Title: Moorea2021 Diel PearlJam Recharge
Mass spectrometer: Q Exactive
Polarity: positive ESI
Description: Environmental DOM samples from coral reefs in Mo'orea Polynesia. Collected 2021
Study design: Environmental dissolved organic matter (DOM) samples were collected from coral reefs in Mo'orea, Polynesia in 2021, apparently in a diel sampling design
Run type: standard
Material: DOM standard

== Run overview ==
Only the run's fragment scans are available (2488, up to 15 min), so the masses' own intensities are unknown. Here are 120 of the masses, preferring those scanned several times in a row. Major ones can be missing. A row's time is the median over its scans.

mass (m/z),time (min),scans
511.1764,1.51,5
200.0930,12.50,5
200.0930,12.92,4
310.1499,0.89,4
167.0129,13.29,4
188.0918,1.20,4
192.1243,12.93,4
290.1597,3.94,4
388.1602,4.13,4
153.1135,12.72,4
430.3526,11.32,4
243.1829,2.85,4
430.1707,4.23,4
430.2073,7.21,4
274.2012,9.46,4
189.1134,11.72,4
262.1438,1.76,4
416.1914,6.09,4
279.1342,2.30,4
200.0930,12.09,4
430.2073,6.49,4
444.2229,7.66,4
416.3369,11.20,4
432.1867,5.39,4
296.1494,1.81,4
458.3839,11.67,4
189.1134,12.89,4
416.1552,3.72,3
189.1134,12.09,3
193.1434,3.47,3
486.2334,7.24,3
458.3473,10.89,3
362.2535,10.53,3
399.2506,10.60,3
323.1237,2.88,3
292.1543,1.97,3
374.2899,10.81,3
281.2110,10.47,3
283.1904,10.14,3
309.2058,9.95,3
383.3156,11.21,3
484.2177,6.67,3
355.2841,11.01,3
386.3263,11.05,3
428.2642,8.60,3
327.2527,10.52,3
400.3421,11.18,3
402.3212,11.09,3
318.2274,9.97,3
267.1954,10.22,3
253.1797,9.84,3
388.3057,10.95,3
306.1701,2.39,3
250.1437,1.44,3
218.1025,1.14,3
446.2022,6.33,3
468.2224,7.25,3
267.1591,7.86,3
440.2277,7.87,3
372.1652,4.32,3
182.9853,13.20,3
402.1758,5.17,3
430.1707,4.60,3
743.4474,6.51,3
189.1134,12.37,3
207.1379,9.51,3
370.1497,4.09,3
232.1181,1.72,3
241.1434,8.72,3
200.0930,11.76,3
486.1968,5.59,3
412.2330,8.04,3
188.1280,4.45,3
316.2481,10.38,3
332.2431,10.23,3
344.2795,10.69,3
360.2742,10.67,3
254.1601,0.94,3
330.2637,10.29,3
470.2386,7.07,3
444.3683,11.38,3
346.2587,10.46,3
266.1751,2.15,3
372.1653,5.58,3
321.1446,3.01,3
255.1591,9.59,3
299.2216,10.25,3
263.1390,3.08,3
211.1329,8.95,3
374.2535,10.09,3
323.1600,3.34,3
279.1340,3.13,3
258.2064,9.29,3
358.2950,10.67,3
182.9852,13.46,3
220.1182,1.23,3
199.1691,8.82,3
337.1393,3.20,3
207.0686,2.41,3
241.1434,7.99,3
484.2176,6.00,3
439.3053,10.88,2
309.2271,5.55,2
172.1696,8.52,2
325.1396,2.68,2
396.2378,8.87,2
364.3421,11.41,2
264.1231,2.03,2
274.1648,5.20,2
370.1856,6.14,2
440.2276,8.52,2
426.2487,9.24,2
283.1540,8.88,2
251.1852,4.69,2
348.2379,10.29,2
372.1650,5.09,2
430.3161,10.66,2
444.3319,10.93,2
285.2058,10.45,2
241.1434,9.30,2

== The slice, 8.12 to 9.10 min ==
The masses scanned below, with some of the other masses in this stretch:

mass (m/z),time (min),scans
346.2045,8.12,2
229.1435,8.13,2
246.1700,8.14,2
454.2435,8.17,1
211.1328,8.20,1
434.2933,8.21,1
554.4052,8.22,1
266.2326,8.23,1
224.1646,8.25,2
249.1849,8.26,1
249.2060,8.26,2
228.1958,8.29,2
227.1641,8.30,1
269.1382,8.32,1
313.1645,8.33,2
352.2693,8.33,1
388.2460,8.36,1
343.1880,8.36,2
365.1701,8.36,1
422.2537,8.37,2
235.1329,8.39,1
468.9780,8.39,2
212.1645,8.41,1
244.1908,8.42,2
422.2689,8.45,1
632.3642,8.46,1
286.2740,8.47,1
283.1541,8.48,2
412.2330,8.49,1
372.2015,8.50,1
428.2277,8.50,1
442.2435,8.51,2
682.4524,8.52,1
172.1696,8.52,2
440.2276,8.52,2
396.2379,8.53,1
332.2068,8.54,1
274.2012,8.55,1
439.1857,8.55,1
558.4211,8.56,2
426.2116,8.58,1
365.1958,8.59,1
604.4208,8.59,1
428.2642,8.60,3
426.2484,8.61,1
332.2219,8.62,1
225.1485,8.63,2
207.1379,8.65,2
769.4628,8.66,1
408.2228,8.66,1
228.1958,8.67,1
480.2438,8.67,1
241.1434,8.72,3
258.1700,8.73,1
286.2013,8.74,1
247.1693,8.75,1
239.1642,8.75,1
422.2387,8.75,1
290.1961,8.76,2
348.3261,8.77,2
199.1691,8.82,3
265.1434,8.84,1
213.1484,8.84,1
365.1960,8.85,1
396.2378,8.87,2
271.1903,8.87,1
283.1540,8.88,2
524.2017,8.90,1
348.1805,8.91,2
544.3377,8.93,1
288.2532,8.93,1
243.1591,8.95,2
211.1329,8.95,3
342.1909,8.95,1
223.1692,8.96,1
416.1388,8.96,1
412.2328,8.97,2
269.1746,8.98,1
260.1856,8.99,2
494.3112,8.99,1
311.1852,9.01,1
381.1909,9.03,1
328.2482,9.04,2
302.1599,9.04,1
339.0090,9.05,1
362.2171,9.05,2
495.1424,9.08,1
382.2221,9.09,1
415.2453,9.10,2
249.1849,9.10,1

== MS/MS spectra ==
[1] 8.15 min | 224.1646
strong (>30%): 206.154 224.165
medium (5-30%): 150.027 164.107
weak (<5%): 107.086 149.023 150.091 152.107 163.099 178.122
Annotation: Ion formula C13H22NO2+; adduct and structure open.
Annotated peaks: 150.091 C9H12NO+ (loss of C4H10O); 152.107 C9H14NO+ (loss of C4H8O); 164.107 C10H14NO+ (loss of C3H8O); 178.122 C11H16NO+ (loss of C2H6O); 206.154 C13H20NO+ (loss of H2O); 224.165 precursor

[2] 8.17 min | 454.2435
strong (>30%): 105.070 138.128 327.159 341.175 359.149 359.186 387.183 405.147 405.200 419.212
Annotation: Ion formula C23H36NO8+; adduct and structure open. Likely class: Prenol lipids.
Annotated peaks: 105.070 C8H9+; 327.159 C20H23O4+; 341.175 C21H25O4+; 359.149 C20H23O6+; 359.186 C21H27O5+

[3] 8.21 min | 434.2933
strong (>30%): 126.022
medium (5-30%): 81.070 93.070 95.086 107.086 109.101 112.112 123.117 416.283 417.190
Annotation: Ion C22H44NO5S+, likely [M+H]+ of C22H43NO5S; structure open. Likely class: Fatty Acyls.
Annotated peaks: 81.070 C6H9+; 93.070 C7H9+; 95.086 C7H11+; 107.086 C8H11+; 109.101 C8H13+; 112.112 C7H14N+; 123.117 C9H15+; 126.022 C2H8NO3S+; 416.283 C22H42NO4S+ (loss of H2O)

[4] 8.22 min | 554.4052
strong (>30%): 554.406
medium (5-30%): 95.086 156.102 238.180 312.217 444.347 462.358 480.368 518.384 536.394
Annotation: Ion C31H56NO7+, likely [M+H]+ of C31H55NO7; structure open.
Annotated peaks: 95.086 C7H11+; 156.102 C8H14NO2+; 238.180 C14H24NO2+; 312.217 C17H30NO4+; 444.347 C28H46NO3+; 462.358 C28H48NO4+ (loss of C3H8O3); 480.368 C28H50NO5+ (loss of C3H6O2); 518.384 C31H52NO5+ (loss of 2 H2O); 536.394 C31H54NO6+ (loss of H2O); 554.406 precursor

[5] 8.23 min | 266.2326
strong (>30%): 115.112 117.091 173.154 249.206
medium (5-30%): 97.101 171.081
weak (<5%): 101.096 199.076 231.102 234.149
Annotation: [M+NH4]+ of C13H28O4, probably Tri(propylene glycol) butyl ether, CCCCOCC(C)OCC(C)OCC(C)O. Likely class: Organooxygen compounds.
Chance of each structure for C13H28O4 [M+NH4]+: Tri(propylene glycol) butyl ether, CCCCOCC(C)OCC(C)OCC(C)O (0.71); 3-[3-(3-butoxypropoxy)propoxy]propan-1-ol, CCCCOCCCOCCCOCCCO (0.08); none of these (0.21)
Annotated peaks: 97.101 C7H13+; 101.096 C6H13O+; 115.112 C7H15O+; 117.091 C6H13O2+; 173.154 C10H21O2+; 249.206 C13H29O4+ (loss of NH3)

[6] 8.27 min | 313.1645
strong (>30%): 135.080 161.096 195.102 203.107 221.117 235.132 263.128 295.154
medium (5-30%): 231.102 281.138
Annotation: Ion C16H25O6+, likely [M+H]+ of C16H24O6; structure open.
Annotated peaks: 135.080 C9H11O+; 161.096 C11H13O+; 195.102 C11H15O3+; 203.107 C13H15O2+; 221.117 C13H17O3+ (loss of C3H8O3); 231.102 C14H15O3+; 235.132 C14H19O3+ (loss of C2H6O3); 263.128 C15H19O4+; 281.138 C15H21O5+ (loss of CH4O); 295.154 C16H23O5+ (loss of H2O)

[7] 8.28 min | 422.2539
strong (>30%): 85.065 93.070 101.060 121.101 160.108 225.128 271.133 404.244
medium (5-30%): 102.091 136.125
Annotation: Best ion formula, uncertain: C23H36NO6+. A better scan would help confirm this.
Annotated peaks: 85.065 C5H9O+; 93.070 C7H9+; 101.060 C5H9O2+; 102.091 C5H12NO+; 121.101 C9H13+; 225.128 C16H17O+; 404.244 C23H34NO5+ (loss of H2O)

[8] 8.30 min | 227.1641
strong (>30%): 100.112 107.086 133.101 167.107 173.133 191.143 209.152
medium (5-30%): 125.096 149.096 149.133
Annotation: Ion C13H23O3+, likely [M+H]+ of C13H22O3; structure open.
Chance of each structure for C13H22O3 [M+H]+: tridecane-2,7,12-trione, CC(=O)CCCCC(=O)CCCCC(C)=O (0.21); none of these (0.79)
Annotated peaks: 107.086 C8H11+; 125.096 C8H13O+; 133.101 C10H13+; 149.096 C10H13O+; 149.133 C11H17+ (loss of C2H6O3); 167.107 C10H15O2+ (loss of C3H8O); 173.133 C13H17+ (loss of 3 H2O); 191.143 C13H19O+ (loss of 2 H2O)

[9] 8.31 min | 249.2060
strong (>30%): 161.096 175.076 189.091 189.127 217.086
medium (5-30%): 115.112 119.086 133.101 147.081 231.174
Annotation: Appears at about the same time as scan 5, and together they fit one molecule, C13H28O4, as [M+NH4]+ there and [M+H]+ here. The ion is then C13H29O4+.

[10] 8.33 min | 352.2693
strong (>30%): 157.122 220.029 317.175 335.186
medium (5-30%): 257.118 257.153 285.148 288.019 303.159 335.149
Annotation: [M+NH4]+ of C17H34O6; a weak lead is 2-[2-[2-(2-ethoxyethoxy)ethoxy]ethoxy]ethyl heptanoate, CCCCCCC(=O)OCCOCCOCCOCCOCC or something close to it.

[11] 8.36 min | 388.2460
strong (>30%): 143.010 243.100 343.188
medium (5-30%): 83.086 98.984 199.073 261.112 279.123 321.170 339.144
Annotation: Probably not a sample metabolite as such: calcium adduct ion, CaC15H39N3O4Na+.

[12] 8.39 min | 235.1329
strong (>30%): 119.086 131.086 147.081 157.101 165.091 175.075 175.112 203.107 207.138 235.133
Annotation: Ion formula C14H19O3+; adduct and structure open.
Annotated peaks: 119.086 C9H11+; 131.086 C10H11+; 147.081 C10H11O+ (loss of C4H8O2); 157.101 C12H13+ (loss of C2H6O3); 165.091 C10H13O2+ (loss of C4H6O); 175.075 C11H11O2+ (loss of C3H8O); 175.112 C12H15O+ (loss of C2H4O2); 203.107 C13H15O2+ (loss of CH4O); 207.138 C13H19O2+ (loss of CO); 235.133 precursor

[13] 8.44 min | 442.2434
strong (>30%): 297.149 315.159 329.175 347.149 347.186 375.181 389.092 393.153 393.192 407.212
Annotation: Ion C22H36NO8+, likely [M+NH4]+ of C22H32O8; structure open.
Annotated peaks: 297.149 C19H21O3+; 315.159 C19H23O4+; 329.175 C20H25O4+; 347.149 C19H23O6+; 347.186 C20H27O5+; 375.181 C21H27O6+

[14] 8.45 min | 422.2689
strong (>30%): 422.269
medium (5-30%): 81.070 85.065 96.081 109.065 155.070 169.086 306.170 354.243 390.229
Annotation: Best ion formula, uncertain: C27H36NO3+.
Annotated peaks: 81.070 C6H9+; 85.065 C5H9O+; 96.081 C6H10N+; 109.065 C7H9O+; 155.070 C8H11O3+; 169.086 C9H13O3+; 354.243 C23H32NO2+ (loss of C4H4O); 422.269 precursor

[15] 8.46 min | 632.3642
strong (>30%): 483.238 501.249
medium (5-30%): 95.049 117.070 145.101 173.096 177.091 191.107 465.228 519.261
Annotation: Small ions: 145.101 C11H13+, 117.070 C9H9+, 95.049 C6H7O+.

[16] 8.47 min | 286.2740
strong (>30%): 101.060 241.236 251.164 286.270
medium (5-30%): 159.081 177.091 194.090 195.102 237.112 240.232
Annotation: Losses from the precursor: C2H6O to 240.232. Small ions: 101.060 C5H9O2+.

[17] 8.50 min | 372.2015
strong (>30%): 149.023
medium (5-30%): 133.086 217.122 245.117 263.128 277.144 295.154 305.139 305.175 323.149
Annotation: Ion C18H30NO7+, likely [M+NH4]+ of C18H26O7; structure open.
Annotated peaks: 133.086 C6H13O3+; 149.023 C8H5O3+; 245.117 C15H17O3+; 263.128 C15H19O4+; 277.144 C16H21O4+; 295.154 C16H23O5+ (loss of C2H7NO2); 305.139 C17H21O5+; 323.149 C17H23O6+

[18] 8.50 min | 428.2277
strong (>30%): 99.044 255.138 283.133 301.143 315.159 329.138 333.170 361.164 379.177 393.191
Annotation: Ion C21H34NO8+, likely [M+NH4]+ of C21H30O8; structure open.
Annotated peaks: 99.044 C5H7O2+; 283.133 C18H19O3+; 301.143 C18H21O4+; 315.159 C19H23O4+; 329.138 C19H21O5+; 333.170 C19H25O5+; 361.164 C20H25O6+; 393.191 C21H29O7+ (loss of H2O + NH3)

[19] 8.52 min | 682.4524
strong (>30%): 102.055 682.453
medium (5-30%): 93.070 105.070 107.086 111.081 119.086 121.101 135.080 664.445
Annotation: Ion formula C37H64NO10+; adduct and structure open.
Annotated peaks: 93.070 C7H9+; 102.055 C4H8NO2+; 105.070 C8H9+; 107.086 C8H11+; 111.081 C7H11O+; 119.086 C9H11+; 121.101 C9H13+; 135.080 C9H11O+; 682.453 precursor

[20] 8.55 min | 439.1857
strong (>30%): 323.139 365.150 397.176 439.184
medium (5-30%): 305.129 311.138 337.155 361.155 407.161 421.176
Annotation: Ion C24H27N2O6+, likely [M+H]+ of C24H26N2O6; structure open.
Annotated peaks: 305.129 C19H17N2O2+; 323.139 C19H19N2O3+; 337.155 C20H21N2O3+; 361.155 C22H21N2O3+ (loss of C2H6O3); 365.150 C21H21N2O4+ (loss of C3H6O2); 397.176 C22H25N2O5+ (loss of C2H2O); 407.161 C23H23N2O5+ (loss of CH4O); 421.176 C24H25N2O5+ (loss of H2O); 439.184 precursor

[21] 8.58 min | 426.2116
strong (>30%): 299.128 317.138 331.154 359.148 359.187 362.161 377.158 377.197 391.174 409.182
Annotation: Ion formula C21H32NO8+; adduct and structure open.
Annotated peaks: 299.128 C18H19O4+; 317.138 C18H21O5+; 331.154 C19H23O5+; 359.148 C20H23O6+; 362.161 C19H24NO6+; 391.174 C21H27O7+ (loss of H2O + NH3)

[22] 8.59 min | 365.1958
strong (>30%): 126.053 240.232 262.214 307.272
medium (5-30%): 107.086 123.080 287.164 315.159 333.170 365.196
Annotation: Ion C20H29O6+, likely [M+H]+ of C20H28O6; structure open.

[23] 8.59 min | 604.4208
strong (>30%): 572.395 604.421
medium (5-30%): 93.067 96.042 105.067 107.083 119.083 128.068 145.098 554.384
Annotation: Ion formula C35H58NO7+; adduct and structure open. A better scan would help confirm this.
Annotated peaks: 554.384 C34H52NO5+; 572.395 C34H54NO6+ (loss of CH4O); 604.421 precursor

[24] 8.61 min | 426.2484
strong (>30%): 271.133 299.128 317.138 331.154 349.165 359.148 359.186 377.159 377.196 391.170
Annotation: Ion C22H36NO7+, likely [M+NH4]+ of C22H32O7; structure open.
Annotated peaks: 331.154 C19H23O5+; 349.165 C19H25O6+; 359.186 C21H27O5+; 377.196 C21H29O6+

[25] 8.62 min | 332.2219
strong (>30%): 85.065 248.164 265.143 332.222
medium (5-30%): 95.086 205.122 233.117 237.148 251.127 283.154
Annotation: Ion formula C20H30NO3+; adduct and structure open.
Annotated peaks: 85.065 C5H9O+; 95.086 C7H11+; 205.122 C13H17O2+; 233.117 C14H17O3+ (loss of C6H13N); 237.148 C14H21O3+ (loss of C6H9N); 248.164 C15H22NO2+ (loss of C5H8O); 332.222 precursor

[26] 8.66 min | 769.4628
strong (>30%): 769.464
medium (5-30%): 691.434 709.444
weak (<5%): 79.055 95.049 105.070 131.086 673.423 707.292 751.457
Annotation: Losses from the precursor: C2H4O2 to 709.444. Small ions: 131.086 C10H11+, 105.070 C8H9+, 95.049 C6H7O+, 79.055 C6H7+.

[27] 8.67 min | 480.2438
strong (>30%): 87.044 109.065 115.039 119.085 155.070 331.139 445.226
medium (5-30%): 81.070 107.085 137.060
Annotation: Ion C21H38NO11+, likely [M+NH4]+ of C21H34O11; structure open.
Annotated peaks: 81.070 C6H9+; 87.044 C4H7O2+; 107.085 C8H11+; 109.065 C7H9O+; 115.039 C5H7O3+; 119.085 C9H11+; 137.060 C8H9O2+; 155.070 C8H11O3+; 331.139 C15H23O8+

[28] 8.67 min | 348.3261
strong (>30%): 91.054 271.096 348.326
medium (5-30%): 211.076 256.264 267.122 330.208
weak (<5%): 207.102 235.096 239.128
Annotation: Ion C23H42NO+, likely [M]+ of C23H42NO; structure open.

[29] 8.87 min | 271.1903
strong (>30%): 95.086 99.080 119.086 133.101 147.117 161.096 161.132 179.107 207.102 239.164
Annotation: Ion C15H27O4+, likely [M+H]+ of C15H26O4; structure open.
Annotated peaks: 95.086 C7H11+; 99.080 C6H11O+; 119.086 C9H11+; 133.101 C10H13+; 147.117 C11H15+; 161.132 C12H17+; 239.164 C14H23O3+ (loss of CH4O)

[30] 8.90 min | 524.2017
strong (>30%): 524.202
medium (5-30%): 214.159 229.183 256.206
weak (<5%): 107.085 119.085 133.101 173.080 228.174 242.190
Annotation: Small ions: 133.101 C10H13+, 119.085 C9H11+, 107.085 C8H11+.

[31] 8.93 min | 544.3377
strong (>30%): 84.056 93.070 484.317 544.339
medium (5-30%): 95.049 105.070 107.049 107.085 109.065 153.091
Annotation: Ion C30H46N3O6+, likely [M+H]+ of C30H45N3O6; structure open.
Annotated peaks: 84.056 C3H6N3+; 93.070 C7H9+; 95.049 C6H7O+; 105.070 C8H9+; 107.049 C7H7O+; 107.085 C8H11+; 109.065 C7H9O+; 153.091 C9H13O2+; 484.317 C28H42N3O4+ (loss of C2H4O2); 544.339 precursor

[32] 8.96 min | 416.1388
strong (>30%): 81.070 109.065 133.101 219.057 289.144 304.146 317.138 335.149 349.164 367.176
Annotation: Probably not a sample metabolite as such: calcium adduct ion, CaC17H29N2O5Cl+.

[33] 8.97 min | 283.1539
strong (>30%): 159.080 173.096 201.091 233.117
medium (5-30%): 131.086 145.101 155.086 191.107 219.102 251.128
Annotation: Ion C15H23O5+, likely [M+H]+ of C15H22O5; structure open.
Annotated peaks: 131.086 C10H11+; 145.101 C11H13+; 155.086 C12H11+; 173.096 C12H13O+; 191.107 C12H15O2+ (loss of C3H8O3); 201.091 C13H13O2+; 219.102 C13H15O3+; 233.117 C14H17O3+; 251.128 C14H19O4+ (loss of CH4O)

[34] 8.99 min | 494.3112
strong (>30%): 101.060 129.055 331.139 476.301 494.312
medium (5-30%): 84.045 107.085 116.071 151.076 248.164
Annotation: Ion formula C27H44NO7+; adduct and structure open.
Annotated peaks: 84.045 C4H6NO+; 101.060 C5H9O2+; 107.085 C8H11+; 116.071 C5H10NO2+; 129.055 C6H9O3+; 151.076 C9H11O2+; 248.164 C15H22NO2+; 476.301 C27H42NO6+ (loss of H2O); 494.312 precursor

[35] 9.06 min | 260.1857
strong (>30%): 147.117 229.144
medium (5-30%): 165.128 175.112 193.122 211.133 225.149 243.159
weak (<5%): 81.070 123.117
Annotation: Ion formula C13H26NO4+; adduct and structure open.
Annotated peaks: 81.070 C6H9+; 123.117 C9H15+; 147.117 C11H15+; 165.128 C11H17O+; 175.112 C12H15O+; 193.122 C12H17O2+; 211.133 C12H19O3+; 225.149 C13H21O3+ (loss of H2O + NH3); 229.144 C12H21O4+ (loss of CH5N); 243.159 C13H23O4+ (loss of NH3)

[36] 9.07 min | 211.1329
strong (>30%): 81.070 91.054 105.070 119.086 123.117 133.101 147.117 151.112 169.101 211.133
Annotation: Ion formula C12H19O3+; adduct and structure open.
Annotated peaks: 81.070 C6H9+; 91.054 C7H7+; 105.070 C8H9+; 119.086 C9H11+ (loss of C3H8O3); 123.117 C9H15+ (loss of C3H4O3); 133.101 C10H13+ (loss of C2H6O3); 147.117 C11H15+ (loss of CH2O2 + H2O); 151.112 C10H15O+ (loss of C2H4O2); 211.133 precursor

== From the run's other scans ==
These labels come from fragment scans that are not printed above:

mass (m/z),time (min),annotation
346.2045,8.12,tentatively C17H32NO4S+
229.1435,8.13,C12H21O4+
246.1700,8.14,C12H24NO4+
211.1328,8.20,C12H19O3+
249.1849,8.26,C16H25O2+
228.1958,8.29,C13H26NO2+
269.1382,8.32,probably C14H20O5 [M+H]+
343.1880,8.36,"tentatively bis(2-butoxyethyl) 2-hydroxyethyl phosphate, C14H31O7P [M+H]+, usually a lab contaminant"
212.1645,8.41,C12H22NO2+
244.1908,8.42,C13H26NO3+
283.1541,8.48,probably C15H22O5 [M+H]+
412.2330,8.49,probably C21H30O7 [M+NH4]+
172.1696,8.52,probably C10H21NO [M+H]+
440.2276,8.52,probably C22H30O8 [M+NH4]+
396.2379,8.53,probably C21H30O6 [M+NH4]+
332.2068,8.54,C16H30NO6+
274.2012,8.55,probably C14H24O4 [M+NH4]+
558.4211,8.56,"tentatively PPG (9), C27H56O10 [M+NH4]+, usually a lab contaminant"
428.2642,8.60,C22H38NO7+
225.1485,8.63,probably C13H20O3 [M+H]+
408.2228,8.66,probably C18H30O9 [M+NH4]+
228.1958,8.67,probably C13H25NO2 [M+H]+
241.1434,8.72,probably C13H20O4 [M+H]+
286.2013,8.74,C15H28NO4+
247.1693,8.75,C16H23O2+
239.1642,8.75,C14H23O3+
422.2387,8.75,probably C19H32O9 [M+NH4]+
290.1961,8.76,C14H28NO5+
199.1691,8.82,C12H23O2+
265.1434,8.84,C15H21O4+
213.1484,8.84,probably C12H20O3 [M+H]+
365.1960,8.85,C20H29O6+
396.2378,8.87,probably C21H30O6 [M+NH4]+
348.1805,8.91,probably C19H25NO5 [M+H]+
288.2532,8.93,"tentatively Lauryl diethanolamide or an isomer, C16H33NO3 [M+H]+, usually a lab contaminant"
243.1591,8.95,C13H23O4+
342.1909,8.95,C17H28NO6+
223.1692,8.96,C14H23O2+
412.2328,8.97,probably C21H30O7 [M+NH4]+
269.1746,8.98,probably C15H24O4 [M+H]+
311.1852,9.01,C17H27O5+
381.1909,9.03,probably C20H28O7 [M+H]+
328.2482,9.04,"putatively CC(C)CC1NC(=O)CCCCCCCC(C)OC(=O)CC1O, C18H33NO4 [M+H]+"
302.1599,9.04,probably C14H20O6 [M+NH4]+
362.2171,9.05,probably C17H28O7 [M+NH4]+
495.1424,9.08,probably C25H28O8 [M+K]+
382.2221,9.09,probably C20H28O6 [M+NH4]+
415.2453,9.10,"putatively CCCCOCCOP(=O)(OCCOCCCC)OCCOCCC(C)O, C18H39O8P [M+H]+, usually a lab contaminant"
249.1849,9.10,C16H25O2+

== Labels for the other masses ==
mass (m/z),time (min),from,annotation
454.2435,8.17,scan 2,C23H36NO8+
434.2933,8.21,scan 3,probably C22H43NO5S [M+H]+
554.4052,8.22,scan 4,probably C31H55NO7 [M+H]+
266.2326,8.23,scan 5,"likely Tri(propylene glycol) butyl ether, C13H28O4 [M+NH4]+, usually a lab contaminant"
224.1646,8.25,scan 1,C13H22NO2+
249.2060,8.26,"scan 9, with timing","probably [M+H]+ of the molecule that gives 266.2326 (likely Tri(propylene glycol) butyl ether), usually a lab contaminant"
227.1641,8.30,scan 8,probably C13H22O3 [M+H]+
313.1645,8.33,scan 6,probably C16H24O6 [M+H]+
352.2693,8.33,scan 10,"tentatively 2-[2-[2-(2-ethoxyethoxy)ethoxy]ethoxy]ethyl heptanoate or an isomer, C17H34O6 [M+NH4]+, usually a lab contaminant"
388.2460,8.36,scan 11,probably a calcium adduct ion
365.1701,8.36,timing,"probably [M+Na]+ of the molecule that gives 343.1880 (tentatively bis(2-butoxyethyl) 2-hydroxyethyl phosphate), usually a lab contaminant"
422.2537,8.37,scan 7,tentatively C23H36NO6+
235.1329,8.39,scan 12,C14H19O3+
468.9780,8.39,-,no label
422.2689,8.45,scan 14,tentatively C27H36NO3+
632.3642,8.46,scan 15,no label
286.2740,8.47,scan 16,no label
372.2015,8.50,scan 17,probably C18H26O7 [M+NH4]+
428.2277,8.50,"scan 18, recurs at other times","probably C21H30O8 [M+NH4]+ (perhaps background, or a peak's tail)"
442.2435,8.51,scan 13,probably C22H32O8 [M+NH4]+
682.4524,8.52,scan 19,C37H64NO10+
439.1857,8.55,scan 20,probably C24H26N2O6 [M+H]+
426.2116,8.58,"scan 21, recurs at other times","C21H32NO8+ (perhaps background, or a peak's tail)"
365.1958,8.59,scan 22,probably C20H28O6 [M+H]+
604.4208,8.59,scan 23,probably C35H58NO7+
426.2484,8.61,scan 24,probably C22H32O7 [M+NH4]+
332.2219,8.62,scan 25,C20H30NO3+
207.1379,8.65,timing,probably [M+H-H2O]+ of the molecule that gives 225.1485 (C13H20O3)
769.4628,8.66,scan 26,no label
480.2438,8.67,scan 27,probably C21H34O11 [M+NH4]+
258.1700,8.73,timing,probably [M+NH4]+ of the molecule that gives 241.1434 (C13H20O4)
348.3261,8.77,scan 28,probably C23H42NO [M]+
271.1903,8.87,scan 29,probably C15H26O4 [M+H]+
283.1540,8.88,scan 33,probably C15H22O5 [M+H]+
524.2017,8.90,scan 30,no label
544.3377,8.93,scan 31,probably C30H45N3O6 [M+H]+
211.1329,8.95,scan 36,C12H19O3+
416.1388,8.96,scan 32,probably a calcium adduct ion
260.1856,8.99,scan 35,C13H26NO4+
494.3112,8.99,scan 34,C27H44NO7+
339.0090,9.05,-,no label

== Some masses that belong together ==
- At 8.23 min, 2 masses probably come from one molecule, likely Tri(propylene glycol) butyl ether (C13H28O4), usually a lab contaminant: 266.2326 [M+NH4]+ and 249.2060 [M+H]+.
- At 8.36 min, 2 masses probably come from one molecule, tentatively bis(2-butoxyethyl) 2-hydroxyethyl phosphate (C14H31O7P), usually a lab contaminant: 343.1880 [M+H]+ and 365.1701 [M+Na]+.
- At 8.63 min, 2 masses probably come from one molecule, C13H20O3: 225.1485 [M+H]+ and 207.1379 [M+H-H2O]+.
- At 8.72 min, 2 masses probably come from one molecule, C13H20O4: 241.1434 [M+H]+ and 258.1700 [M+NH4]+.